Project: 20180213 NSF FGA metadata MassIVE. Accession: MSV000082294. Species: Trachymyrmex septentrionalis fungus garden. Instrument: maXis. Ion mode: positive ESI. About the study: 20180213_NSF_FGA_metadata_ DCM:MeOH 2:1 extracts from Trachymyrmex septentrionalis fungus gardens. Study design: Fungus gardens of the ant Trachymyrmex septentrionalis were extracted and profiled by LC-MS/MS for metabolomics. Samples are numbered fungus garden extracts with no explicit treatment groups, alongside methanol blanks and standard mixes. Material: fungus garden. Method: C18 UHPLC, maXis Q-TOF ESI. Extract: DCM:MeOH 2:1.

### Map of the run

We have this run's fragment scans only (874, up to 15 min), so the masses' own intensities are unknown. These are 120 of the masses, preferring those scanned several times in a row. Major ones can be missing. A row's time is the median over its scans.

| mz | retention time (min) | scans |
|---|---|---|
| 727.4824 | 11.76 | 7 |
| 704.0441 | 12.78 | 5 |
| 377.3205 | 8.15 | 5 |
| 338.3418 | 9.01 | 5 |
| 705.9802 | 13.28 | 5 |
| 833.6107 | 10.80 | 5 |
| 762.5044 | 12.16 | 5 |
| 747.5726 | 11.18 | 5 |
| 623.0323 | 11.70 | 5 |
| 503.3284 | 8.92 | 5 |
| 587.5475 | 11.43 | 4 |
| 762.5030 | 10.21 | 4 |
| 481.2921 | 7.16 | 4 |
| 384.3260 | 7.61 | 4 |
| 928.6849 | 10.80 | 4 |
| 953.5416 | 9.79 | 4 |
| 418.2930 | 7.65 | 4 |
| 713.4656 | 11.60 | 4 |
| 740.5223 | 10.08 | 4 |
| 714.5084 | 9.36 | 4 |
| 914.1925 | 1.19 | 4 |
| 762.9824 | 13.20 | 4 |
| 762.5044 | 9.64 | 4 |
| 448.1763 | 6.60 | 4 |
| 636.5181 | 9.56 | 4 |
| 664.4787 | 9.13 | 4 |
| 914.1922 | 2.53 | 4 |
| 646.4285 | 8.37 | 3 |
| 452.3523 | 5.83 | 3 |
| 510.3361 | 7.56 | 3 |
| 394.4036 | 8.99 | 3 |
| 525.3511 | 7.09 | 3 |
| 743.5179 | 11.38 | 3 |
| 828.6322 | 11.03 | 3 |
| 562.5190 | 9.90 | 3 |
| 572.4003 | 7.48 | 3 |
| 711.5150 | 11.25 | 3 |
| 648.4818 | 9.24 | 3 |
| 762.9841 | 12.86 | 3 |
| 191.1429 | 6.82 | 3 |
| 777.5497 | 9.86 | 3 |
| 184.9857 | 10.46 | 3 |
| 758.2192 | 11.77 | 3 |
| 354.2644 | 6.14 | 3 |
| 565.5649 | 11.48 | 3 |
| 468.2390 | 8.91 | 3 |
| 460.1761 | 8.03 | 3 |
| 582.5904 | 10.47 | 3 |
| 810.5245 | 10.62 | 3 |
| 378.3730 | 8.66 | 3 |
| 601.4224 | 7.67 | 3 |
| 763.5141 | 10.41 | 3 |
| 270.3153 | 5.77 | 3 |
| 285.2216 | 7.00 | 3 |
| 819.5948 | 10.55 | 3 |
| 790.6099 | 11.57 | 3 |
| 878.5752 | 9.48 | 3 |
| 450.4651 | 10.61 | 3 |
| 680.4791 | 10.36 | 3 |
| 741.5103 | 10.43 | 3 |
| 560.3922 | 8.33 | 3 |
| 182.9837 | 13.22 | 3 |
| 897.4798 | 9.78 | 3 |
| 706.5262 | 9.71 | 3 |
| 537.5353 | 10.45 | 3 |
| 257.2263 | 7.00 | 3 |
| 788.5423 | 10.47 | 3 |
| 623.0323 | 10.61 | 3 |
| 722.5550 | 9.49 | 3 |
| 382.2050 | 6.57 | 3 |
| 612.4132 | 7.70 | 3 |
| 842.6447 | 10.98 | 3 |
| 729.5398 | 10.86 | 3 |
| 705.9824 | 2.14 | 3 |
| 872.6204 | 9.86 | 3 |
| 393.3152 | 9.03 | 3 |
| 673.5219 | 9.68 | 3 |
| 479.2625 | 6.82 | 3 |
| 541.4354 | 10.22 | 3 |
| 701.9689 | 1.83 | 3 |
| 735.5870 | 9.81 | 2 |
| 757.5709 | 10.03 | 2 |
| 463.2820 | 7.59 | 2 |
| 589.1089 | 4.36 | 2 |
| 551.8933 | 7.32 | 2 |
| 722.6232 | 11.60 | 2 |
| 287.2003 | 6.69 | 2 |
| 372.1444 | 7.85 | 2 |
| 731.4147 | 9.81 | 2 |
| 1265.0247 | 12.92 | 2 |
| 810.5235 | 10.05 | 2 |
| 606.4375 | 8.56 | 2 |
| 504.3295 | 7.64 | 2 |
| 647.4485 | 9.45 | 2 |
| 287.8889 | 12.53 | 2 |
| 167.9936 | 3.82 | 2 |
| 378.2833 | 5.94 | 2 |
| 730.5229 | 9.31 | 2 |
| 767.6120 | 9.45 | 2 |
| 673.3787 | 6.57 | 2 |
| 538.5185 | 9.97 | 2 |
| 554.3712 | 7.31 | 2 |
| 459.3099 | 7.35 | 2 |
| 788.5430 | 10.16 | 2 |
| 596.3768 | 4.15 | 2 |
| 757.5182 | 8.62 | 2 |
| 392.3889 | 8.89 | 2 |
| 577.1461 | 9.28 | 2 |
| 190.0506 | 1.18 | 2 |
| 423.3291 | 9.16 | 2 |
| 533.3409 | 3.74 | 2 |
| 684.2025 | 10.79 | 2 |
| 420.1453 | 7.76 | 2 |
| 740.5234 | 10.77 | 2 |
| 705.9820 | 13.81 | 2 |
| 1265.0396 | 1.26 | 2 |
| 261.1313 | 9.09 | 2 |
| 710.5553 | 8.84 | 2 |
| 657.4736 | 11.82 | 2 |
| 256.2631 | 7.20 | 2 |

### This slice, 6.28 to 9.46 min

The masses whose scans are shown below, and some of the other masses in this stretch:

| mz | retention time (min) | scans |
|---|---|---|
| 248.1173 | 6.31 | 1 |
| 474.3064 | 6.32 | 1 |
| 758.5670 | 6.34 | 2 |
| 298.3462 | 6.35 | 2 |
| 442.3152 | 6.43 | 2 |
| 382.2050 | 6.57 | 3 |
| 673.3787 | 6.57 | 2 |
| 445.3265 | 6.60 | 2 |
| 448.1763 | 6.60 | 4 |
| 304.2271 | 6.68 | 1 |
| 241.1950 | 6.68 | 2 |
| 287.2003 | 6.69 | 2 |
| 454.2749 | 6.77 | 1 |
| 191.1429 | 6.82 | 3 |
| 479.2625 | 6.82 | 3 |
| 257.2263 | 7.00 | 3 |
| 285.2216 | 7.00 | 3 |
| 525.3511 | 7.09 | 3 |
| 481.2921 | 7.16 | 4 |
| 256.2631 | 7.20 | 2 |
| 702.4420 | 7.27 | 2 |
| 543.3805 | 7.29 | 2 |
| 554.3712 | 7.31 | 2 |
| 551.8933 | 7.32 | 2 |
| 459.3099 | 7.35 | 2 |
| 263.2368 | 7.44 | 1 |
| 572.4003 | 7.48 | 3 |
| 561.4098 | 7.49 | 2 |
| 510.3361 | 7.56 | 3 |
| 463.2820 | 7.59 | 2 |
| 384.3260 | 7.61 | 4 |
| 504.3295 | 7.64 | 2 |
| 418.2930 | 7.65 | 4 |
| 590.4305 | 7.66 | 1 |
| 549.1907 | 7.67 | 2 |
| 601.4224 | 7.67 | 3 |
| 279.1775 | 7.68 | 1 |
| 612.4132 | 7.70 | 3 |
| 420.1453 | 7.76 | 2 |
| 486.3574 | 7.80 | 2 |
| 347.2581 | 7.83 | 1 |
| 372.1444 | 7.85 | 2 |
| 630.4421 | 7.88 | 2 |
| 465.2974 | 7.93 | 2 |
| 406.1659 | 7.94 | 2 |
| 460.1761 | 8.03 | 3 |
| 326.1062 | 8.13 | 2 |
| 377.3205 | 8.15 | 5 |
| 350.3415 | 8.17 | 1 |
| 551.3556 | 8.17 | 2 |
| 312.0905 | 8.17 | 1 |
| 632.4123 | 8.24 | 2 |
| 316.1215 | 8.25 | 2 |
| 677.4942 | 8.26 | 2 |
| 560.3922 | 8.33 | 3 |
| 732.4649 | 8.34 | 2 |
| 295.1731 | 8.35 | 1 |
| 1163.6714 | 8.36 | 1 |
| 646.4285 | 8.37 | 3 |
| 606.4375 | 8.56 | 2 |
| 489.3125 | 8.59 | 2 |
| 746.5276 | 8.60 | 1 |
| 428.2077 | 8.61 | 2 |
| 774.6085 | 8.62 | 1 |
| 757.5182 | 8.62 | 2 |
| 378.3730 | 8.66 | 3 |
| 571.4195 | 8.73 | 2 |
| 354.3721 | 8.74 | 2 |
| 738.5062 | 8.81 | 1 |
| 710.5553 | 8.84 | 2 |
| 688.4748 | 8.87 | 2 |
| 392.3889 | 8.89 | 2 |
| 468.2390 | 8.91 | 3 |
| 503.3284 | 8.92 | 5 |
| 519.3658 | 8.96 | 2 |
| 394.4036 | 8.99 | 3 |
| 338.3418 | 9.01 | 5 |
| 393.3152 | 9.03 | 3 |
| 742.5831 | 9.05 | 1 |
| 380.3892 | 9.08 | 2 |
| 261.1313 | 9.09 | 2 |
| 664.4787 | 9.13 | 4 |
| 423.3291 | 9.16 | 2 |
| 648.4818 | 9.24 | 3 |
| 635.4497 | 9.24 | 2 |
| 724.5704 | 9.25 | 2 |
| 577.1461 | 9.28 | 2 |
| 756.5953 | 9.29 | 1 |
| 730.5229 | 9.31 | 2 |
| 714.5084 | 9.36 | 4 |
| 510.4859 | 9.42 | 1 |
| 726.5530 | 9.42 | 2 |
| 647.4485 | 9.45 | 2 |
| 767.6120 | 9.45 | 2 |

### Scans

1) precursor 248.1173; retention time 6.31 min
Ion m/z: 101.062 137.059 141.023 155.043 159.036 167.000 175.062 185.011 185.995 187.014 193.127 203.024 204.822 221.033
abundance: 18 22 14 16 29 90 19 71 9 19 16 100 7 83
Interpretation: Reads as metal adduct ion.

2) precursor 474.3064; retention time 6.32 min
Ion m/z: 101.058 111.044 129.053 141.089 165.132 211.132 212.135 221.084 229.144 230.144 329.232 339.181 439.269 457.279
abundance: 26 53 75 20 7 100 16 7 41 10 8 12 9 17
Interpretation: Likely formula C24H40O8 ([M+NH4]+, ion C24H44NO8+).
Candidates for C24H40O8 [M+NH4]+, with the chance of each:
- O=C1CCCCC(=O)OCCCCCCOC(=O)CCCCC(=O)OCCCCCCO1 (in silico): 0.21
- other: 0.79
Peak formulas, by exact mass:
- 101.058 = C5H9O2+
- 111.044 = C6H7O2+
- 129.053 = C6H9O3+
- 211.132 = C12H19O3+
- 229.144 = C12H21O4+
- 329.232 = C18H33O5+
- 439.269 = C24H39O7+ (loss of H2O + NH3)
- 457.279 = C24H41O8+ (loss of NH3)

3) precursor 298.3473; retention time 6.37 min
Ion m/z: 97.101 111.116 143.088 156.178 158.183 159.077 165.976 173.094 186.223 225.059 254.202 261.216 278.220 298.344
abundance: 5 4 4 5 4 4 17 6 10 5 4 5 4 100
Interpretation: Best ion formula, uncertain: C20H44N+. This scan alone may not settle the call.

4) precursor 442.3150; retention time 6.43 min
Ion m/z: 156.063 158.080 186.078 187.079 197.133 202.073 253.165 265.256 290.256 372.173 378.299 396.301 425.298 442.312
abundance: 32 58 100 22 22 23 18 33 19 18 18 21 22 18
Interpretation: Best ion formula, uncertain: C24H44NO6+. This scan alone may not settle the call. Some main peaks are unassigned, so the spectrum may be mixed.

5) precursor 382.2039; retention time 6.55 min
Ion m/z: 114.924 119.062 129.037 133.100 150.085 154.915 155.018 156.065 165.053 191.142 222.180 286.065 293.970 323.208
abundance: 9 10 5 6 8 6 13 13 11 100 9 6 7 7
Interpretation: Best ion formula, uncertain: C20H32NO4S+.
Peak formulas, by exact mass:
- 129.037 = C6H9OS+
- 133.100 = C10H13+
- 156.065 = C7H10NO3+
- 165.053 = C9H9O3+
- 191.142 = C13H19O+

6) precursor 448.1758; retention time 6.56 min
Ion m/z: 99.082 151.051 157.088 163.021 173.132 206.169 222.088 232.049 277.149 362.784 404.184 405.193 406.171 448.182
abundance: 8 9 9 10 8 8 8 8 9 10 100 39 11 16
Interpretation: Losses from the precursor: CO2 to 404.184. By mass alone: 173.132 C13H17+. Formula: undetermined. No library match.

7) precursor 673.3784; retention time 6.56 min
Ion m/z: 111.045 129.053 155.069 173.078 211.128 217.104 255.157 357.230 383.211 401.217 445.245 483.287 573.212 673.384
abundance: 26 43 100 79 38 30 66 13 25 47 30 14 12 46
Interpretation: By mass alone: 111.045 C6H7O2+. Formula: undetermined. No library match.

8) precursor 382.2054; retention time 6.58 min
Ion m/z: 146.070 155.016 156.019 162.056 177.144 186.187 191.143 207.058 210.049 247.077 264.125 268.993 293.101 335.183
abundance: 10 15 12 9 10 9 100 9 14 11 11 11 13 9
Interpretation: Best ion formula, uncertain: C20H32NO4S+. This scan alone may not settle the call.
Peak formulas, by exact mass:
- 155.016 = C7H7O2S+
- 162.056 = C9H8NO2+
- 191.143 = C13H19O+

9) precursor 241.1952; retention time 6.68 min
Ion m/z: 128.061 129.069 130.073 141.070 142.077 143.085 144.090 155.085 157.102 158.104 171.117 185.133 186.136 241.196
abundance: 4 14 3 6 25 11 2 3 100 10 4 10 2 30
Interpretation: The ion is C18H25+.
Peak formulas, by exact mass:
- 129.069 = C10H9+
- 141.070 = C11H9+
- 143.085 = C11H11+ (loss of C7H14)
- 157.102 = C12H13+ (loss of C6H12)
- 185.133 = C14H17+ (loss of C4H8)
- 241.196 = precursor

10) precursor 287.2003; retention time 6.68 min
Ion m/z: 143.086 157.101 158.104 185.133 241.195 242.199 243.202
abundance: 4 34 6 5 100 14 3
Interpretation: Best ion formula, uncertain: C19H27O2+.
Peak formulas, by exact mass:
- 157.101 = C12H13+
- 185.133 = C14H17+
- 241.195 = C18H25+ (loss of CH2O2)

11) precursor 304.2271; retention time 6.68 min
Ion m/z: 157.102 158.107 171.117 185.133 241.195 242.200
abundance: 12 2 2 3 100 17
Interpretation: The ion is C19H30NO2+.
Peak formulas, by exact mass:
- 241.195 = C18H25+ (loss of CH5NO2)

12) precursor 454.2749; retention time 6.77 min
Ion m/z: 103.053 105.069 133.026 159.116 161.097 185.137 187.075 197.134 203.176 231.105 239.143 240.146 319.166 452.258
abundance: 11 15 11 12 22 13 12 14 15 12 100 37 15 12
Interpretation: By mass alone: 159.116 C12H15+, 105.069 C8H9+. Formula: undetermined. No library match.

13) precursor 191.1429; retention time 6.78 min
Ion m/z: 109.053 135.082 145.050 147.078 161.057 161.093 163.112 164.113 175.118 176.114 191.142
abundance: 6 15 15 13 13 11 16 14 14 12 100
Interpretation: Best ion formula, uncertain: C13H19O+. This scan alone may not settle the call.

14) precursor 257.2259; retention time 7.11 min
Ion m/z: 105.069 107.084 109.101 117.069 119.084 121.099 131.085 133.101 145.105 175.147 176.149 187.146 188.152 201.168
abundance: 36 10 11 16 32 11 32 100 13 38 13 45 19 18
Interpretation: The ion is C19H29+.
Peak formulas, by exact mass:
- 105.069 = C8H9+
- 109.101 = C8H13+
- 117.069 = C9H9+
- 119.084 = C9H11+
- 131.085 = C10H11+
- 133.101 = C10H13+
- 175.147 = C13H19+ (loss of C6H10)

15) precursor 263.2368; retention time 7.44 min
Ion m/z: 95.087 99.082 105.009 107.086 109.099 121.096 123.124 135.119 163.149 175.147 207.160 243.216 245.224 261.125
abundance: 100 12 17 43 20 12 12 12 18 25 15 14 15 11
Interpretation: The ion is C18H31O+. Some main peaks are unassigned, so the spectrum may be mixed.

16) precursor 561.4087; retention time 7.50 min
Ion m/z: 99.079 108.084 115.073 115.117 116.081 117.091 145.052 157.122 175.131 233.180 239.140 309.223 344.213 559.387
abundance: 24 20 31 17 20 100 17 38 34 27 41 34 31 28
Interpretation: By mass alone: 116.081 C4H10N3O+. Formula: undetermined. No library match.

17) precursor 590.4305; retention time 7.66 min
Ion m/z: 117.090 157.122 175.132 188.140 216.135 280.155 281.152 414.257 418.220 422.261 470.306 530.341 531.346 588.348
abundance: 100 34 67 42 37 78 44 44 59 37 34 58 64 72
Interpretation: Formula: undetermined. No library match.

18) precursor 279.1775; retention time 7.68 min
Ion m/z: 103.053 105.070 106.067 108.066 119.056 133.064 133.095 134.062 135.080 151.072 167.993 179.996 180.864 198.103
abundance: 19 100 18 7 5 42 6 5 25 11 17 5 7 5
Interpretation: By mass alone: 105.070 C8H9+. Tentative formulas, best first: C13H27O6+ 0.14. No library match.

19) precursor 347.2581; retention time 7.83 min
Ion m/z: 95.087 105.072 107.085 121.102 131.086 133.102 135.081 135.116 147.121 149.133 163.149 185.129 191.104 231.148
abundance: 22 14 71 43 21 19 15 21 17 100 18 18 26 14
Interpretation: Best ion formula, uncertain: C22H35O3+.
Peak formulas, by exact mass:
- 107.085 = C8H11+
- 121.102 = C9H13+
- 131.086 = C10H11+
- 133.102 = C10H13+
- 135.081 = C9H11O+
- 135.116 = C10H15+
- 149.133 = C11H17+
- 163.149 = C12H19+

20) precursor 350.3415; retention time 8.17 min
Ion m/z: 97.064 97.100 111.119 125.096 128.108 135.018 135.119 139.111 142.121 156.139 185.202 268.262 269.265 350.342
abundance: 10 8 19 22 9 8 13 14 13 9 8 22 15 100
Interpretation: By mass alone: 97.100 C7H13+. Formula: undetermined. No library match.

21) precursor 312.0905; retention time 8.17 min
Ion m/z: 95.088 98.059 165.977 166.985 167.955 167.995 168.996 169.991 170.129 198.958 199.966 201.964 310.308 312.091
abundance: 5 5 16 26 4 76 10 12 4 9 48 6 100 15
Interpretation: Likely formula C15H21NS3 ([M+H]+, ion C15H22NS3+). Class: Benzothiazoles.
Candidates for C15H21NS3 [M+H]+, with the chance of each:
- 2-(octyldisulfanyl)-1,3-benzothiazole, CCCCCCCCSSc1nc2ccccc2s1: 0.44
- 2-(2-ethylhexyldisulfanyl)-1,3-benzothiazole, CCCCC(CC)CSSc1nc2ccccc2s1: 0.07
- other: 0.49
Peak formulas, by exact mass:
- 165.977 = C7H4NS2+
- 167.995 = C7H6NS2+
- 199.966 = C7H6NS3+
- 312.091 = precursor

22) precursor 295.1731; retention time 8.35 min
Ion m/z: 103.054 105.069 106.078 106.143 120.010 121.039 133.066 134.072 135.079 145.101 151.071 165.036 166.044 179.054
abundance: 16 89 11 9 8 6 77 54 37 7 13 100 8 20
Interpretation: By mass alone: 145.101 C11H13+, 103.054 C8H7+. Tentative formulas, best first: C17H27O2S+ 0.10. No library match.

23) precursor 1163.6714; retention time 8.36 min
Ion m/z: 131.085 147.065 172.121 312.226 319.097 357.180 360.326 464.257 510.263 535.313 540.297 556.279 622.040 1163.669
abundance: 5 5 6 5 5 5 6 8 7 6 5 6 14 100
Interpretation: Best ion formula, uncertain: C60H100NaO20+. Another ion of the same compound would help confirm this.

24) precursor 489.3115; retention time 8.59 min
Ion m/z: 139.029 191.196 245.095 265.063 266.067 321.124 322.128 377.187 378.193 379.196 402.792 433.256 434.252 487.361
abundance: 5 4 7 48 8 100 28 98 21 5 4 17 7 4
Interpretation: Likely formula C29H45O4P ([M+H]+, ion C29H46O4P+). Class: Organic phosphoric acids and derivatives.
Peak formulas, by exact mass:
- 245.095 = C18H13O+
- 321.124 = C17H22O4P+
- 377.187 = C21H30O4P+

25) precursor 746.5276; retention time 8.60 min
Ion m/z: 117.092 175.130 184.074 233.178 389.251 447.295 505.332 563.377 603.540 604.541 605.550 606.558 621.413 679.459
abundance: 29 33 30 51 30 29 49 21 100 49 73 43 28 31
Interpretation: By mass alone: 117.092 C6H13O2+. Formula: undetermined. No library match.

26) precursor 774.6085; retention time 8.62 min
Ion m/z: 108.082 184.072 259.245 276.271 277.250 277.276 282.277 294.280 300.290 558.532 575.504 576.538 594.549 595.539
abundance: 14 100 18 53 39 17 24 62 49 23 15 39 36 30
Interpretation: Losses from the precursor: C6H12O6 to 594.549. Formula: undetermined. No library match.

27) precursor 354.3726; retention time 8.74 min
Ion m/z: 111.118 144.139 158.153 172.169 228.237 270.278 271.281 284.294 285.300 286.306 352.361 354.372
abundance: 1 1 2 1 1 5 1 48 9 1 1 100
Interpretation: Likely formula C23H47NO ([M+H]+, ion C23H48NO+).
Peak formulas, by exact mass:
- 158.153 = C9H20NO+
- 270.278 = C17H36NO+ (loss of C6H12)
- 284.294 = C18H38NO+ (loss of C5H10)
- 354.372 = precursor

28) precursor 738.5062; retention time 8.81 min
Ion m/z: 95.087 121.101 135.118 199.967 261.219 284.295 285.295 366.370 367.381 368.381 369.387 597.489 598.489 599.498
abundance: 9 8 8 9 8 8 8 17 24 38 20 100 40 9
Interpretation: [M+H]+ of PE 36:5, C41H72NO8P (rule-based lipid annotation).
Peak formulas, by exact mass:
- 121.101 = C9H13+
- 261.219 = C18H29O+
- 284.295 = C18H38NO+
- 366.370 = C24H48NO+
- 597.489 = C39H65O4+

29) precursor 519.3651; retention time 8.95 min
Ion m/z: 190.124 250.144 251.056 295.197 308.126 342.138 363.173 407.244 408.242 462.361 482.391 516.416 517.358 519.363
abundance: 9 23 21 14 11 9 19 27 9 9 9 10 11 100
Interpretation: Formula: undetermined. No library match.

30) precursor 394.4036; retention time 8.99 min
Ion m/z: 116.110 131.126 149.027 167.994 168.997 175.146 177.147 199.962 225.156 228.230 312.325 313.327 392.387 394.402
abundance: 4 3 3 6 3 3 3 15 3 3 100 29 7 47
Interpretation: Likely formula C26H51NO ([M+H]+, ion C26H52NO+).
Candidates for C26H51NO [M+H]+, with the chance of each:
- CCCCCCCCCCCCCCCCCCCC(=O)NC1CCCCC1 (in silico): 0.12
- other: 0.88
Peak formulas, by exact mass:
- 312.325 = C20H42NO+ (loss of C6H10)
- 394.402 = precursor

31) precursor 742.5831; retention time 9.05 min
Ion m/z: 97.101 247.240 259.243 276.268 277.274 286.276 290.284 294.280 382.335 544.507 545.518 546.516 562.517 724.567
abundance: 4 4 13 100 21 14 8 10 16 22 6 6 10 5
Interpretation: [M+H]+ of HexCer 36:2;O3, C42H79NO9.
Peak formulas, by exact mass:
- 97.101 = C7H13+
- 259.243 = C19H31+
- 276.268 = C19H34N+
- 290.284 = C20H36N+
- 294.280 = C19H36NO+
- 544.507 = C36H66NO2+
- 562.517 = C36H68NO3+
- 724.567 = C42H78NO8+ (loss of H2O)

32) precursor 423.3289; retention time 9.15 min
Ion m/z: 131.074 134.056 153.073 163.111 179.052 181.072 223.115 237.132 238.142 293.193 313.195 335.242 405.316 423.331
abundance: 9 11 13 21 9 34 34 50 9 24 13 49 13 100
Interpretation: Losses from the precursor: H2O to 405.316. Formula: undetermined. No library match.

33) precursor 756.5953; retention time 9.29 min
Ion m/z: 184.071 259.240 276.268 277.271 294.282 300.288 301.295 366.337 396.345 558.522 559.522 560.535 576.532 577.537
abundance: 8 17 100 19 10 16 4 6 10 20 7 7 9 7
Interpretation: Likely formula C43H81NO9 ([M+H]+, ion C43H82NO9+). Class: Sphingolipids.
Peak formulas, by exact mass:
- 259.240 = C19H31+
- 276.268 = C19H34N+
- 300.288 = C18H38NO2+
- 366.337 = C23H44NO2+
- 396.345 = C24H46NO3+
- 558.522 = C37H68NO2+
- 559.522 = C41H67+
- 560.535 = C37H70NO2+
- 576.532 = C37H70NO3+
- 577.537 = C41H69O+

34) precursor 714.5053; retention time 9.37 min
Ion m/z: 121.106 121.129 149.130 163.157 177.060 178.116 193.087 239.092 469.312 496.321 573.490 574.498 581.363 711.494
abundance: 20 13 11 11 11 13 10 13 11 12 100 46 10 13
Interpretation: Lipid: PE 34:3 (C39H72NO8P, [M+H]+). Sum composition; the individual chains are not resolved.
Peak formulas, by exact mass:
- 193.087 = C11H13O3+
- 239.092 = C12H15O5+
- 496.321 = C27H47NO5P+
- 573.490 = C37H65O4+

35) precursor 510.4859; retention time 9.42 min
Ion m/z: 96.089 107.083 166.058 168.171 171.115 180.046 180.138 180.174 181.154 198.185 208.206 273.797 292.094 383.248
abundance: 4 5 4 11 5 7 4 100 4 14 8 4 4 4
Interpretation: Tentative formulas, best first: C32H64NO3+ 0.54. If right, neutral C32H63NO3, [M+H]+. Under C32H64NO3+: fragment formulas: 208.206 C14H26N+, 198.185 C12H24NO+, 180.174 C12H22N+, 180.138 C11H18NO+. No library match.

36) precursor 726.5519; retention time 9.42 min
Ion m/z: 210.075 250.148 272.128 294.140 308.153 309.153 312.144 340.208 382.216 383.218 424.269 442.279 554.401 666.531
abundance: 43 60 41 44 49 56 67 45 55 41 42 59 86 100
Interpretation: Best ion formula, uncertain: C41H76NO9+. This scan alone may not settle the call.
Peak formulas, by exact mass:
- 210.075 = C10H12NO4+
- 272.128 = C16H18NO3+
- 309.153 = C13H25O8+
- 312.144 = C15H22NO6+
- 383.218 = C24H31O4+
- 424.269 = C23H38NO6+
- 442.279 = C23H40NO7+
- 554.401 = C31H56NO7+
- 666.531 = C39H72NO7+ (loss of C2H4O2)

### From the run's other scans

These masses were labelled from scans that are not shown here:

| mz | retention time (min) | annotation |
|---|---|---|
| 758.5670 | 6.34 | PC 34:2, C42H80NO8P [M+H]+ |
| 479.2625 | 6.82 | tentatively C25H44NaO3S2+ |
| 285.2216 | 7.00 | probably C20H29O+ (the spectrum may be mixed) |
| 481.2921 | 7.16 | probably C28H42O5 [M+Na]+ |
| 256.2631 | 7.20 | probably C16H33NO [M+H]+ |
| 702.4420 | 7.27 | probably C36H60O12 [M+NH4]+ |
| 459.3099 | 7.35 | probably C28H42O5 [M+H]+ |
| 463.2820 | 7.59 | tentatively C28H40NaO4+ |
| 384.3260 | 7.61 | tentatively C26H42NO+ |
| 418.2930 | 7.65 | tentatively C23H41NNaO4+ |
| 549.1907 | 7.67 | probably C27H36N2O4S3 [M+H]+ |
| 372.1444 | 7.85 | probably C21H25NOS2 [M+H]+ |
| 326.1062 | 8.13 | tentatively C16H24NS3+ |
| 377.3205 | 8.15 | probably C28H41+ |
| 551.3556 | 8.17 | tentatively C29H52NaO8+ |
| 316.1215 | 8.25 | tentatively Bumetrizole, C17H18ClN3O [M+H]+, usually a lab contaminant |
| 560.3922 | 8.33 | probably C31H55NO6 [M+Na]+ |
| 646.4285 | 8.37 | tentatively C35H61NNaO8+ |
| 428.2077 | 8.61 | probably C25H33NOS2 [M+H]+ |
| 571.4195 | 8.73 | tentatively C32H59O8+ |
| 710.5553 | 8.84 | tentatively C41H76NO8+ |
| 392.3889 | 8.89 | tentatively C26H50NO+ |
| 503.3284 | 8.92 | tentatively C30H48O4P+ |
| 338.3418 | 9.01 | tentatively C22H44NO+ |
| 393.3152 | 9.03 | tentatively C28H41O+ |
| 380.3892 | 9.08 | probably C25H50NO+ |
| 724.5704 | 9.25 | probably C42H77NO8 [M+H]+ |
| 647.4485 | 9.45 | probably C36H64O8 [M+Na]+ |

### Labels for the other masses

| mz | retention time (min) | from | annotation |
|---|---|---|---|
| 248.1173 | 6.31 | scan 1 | probably a metal adduct ion |
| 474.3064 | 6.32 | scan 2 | probably C24H40O8 [M+NH4]+ |
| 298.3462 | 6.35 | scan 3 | tentatively C20H44N+ |
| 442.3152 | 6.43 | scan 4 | tentatively C24H44NO6+ (the spectrum may be mixed) |
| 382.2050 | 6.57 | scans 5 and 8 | tentatively C20H32NO4S+ |
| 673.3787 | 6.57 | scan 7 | not assigned |
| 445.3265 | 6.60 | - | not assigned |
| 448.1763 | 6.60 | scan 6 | not assigned |
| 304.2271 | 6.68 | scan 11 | C19H30NO2+ |
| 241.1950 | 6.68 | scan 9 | C18H25+ |
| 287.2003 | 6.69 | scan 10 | tentatively C19H27O2+ |
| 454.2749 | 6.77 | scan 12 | not assigned |
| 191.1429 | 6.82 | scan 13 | tentatively C13H19O+ |
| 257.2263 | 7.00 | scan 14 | C19H29+ |
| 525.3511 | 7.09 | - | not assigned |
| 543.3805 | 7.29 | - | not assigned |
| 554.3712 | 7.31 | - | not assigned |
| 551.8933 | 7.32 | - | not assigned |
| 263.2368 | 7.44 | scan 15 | probably C18H31O+ (the spectrum may be mixed) |
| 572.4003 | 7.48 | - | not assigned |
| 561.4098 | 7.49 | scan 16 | not assigned |
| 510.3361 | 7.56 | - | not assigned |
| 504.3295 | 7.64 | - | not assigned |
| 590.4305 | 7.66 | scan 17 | not assigned |
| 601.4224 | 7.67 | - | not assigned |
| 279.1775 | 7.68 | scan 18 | not assigned |
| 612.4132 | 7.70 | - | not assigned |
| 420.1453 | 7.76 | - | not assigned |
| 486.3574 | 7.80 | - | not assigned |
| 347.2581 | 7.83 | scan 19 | tentatively C22H35O3+ |
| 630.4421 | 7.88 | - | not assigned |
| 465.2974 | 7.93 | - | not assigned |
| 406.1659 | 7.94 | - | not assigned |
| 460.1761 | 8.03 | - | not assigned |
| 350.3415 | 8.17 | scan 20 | not assigned |
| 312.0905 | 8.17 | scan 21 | probably C15H21NS3 [M+H]+ |
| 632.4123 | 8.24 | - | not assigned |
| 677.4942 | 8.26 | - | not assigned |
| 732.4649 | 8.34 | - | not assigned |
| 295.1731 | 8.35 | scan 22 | not assigned |
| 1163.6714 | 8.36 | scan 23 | tentatively C60H100NaO20+ |
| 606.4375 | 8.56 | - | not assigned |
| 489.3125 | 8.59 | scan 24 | probably C29H45O4P [M+H]+ |
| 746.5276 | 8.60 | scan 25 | not assigned |
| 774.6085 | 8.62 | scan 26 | not assigned |
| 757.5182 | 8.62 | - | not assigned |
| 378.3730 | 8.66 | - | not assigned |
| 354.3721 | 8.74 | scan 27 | probably C23H47NO [M+H]+ |
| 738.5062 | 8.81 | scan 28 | PE 36:5, C41H72NO8P [M+H]+ |
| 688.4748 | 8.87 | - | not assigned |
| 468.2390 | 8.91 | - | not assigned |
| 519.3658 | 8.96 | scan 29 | not assigned |
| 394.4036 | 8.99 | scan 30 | probably C26H51NO [M+H]+ |
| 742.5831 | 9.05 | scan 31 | HexCer 36:2;O3, C42H79NO9 [M+H]+ |
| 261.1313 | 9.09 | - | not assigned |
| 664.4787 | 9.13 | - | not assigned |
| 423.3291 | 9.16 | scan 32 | not assigned |
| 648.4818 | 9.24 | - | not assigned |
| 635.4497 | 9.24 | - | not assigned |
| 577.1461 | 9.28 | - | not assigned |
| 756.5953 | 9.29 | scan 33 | probably C43H81NO9 [M+H]+ |
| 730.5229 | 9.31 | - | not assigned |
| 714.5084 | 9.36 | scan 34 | PE 34:3, C39H72NO8P [M+H]+ |
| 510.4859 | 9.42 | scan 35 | not assigned |
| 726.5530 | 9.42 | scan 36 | tentatively C41H76NO9+ |
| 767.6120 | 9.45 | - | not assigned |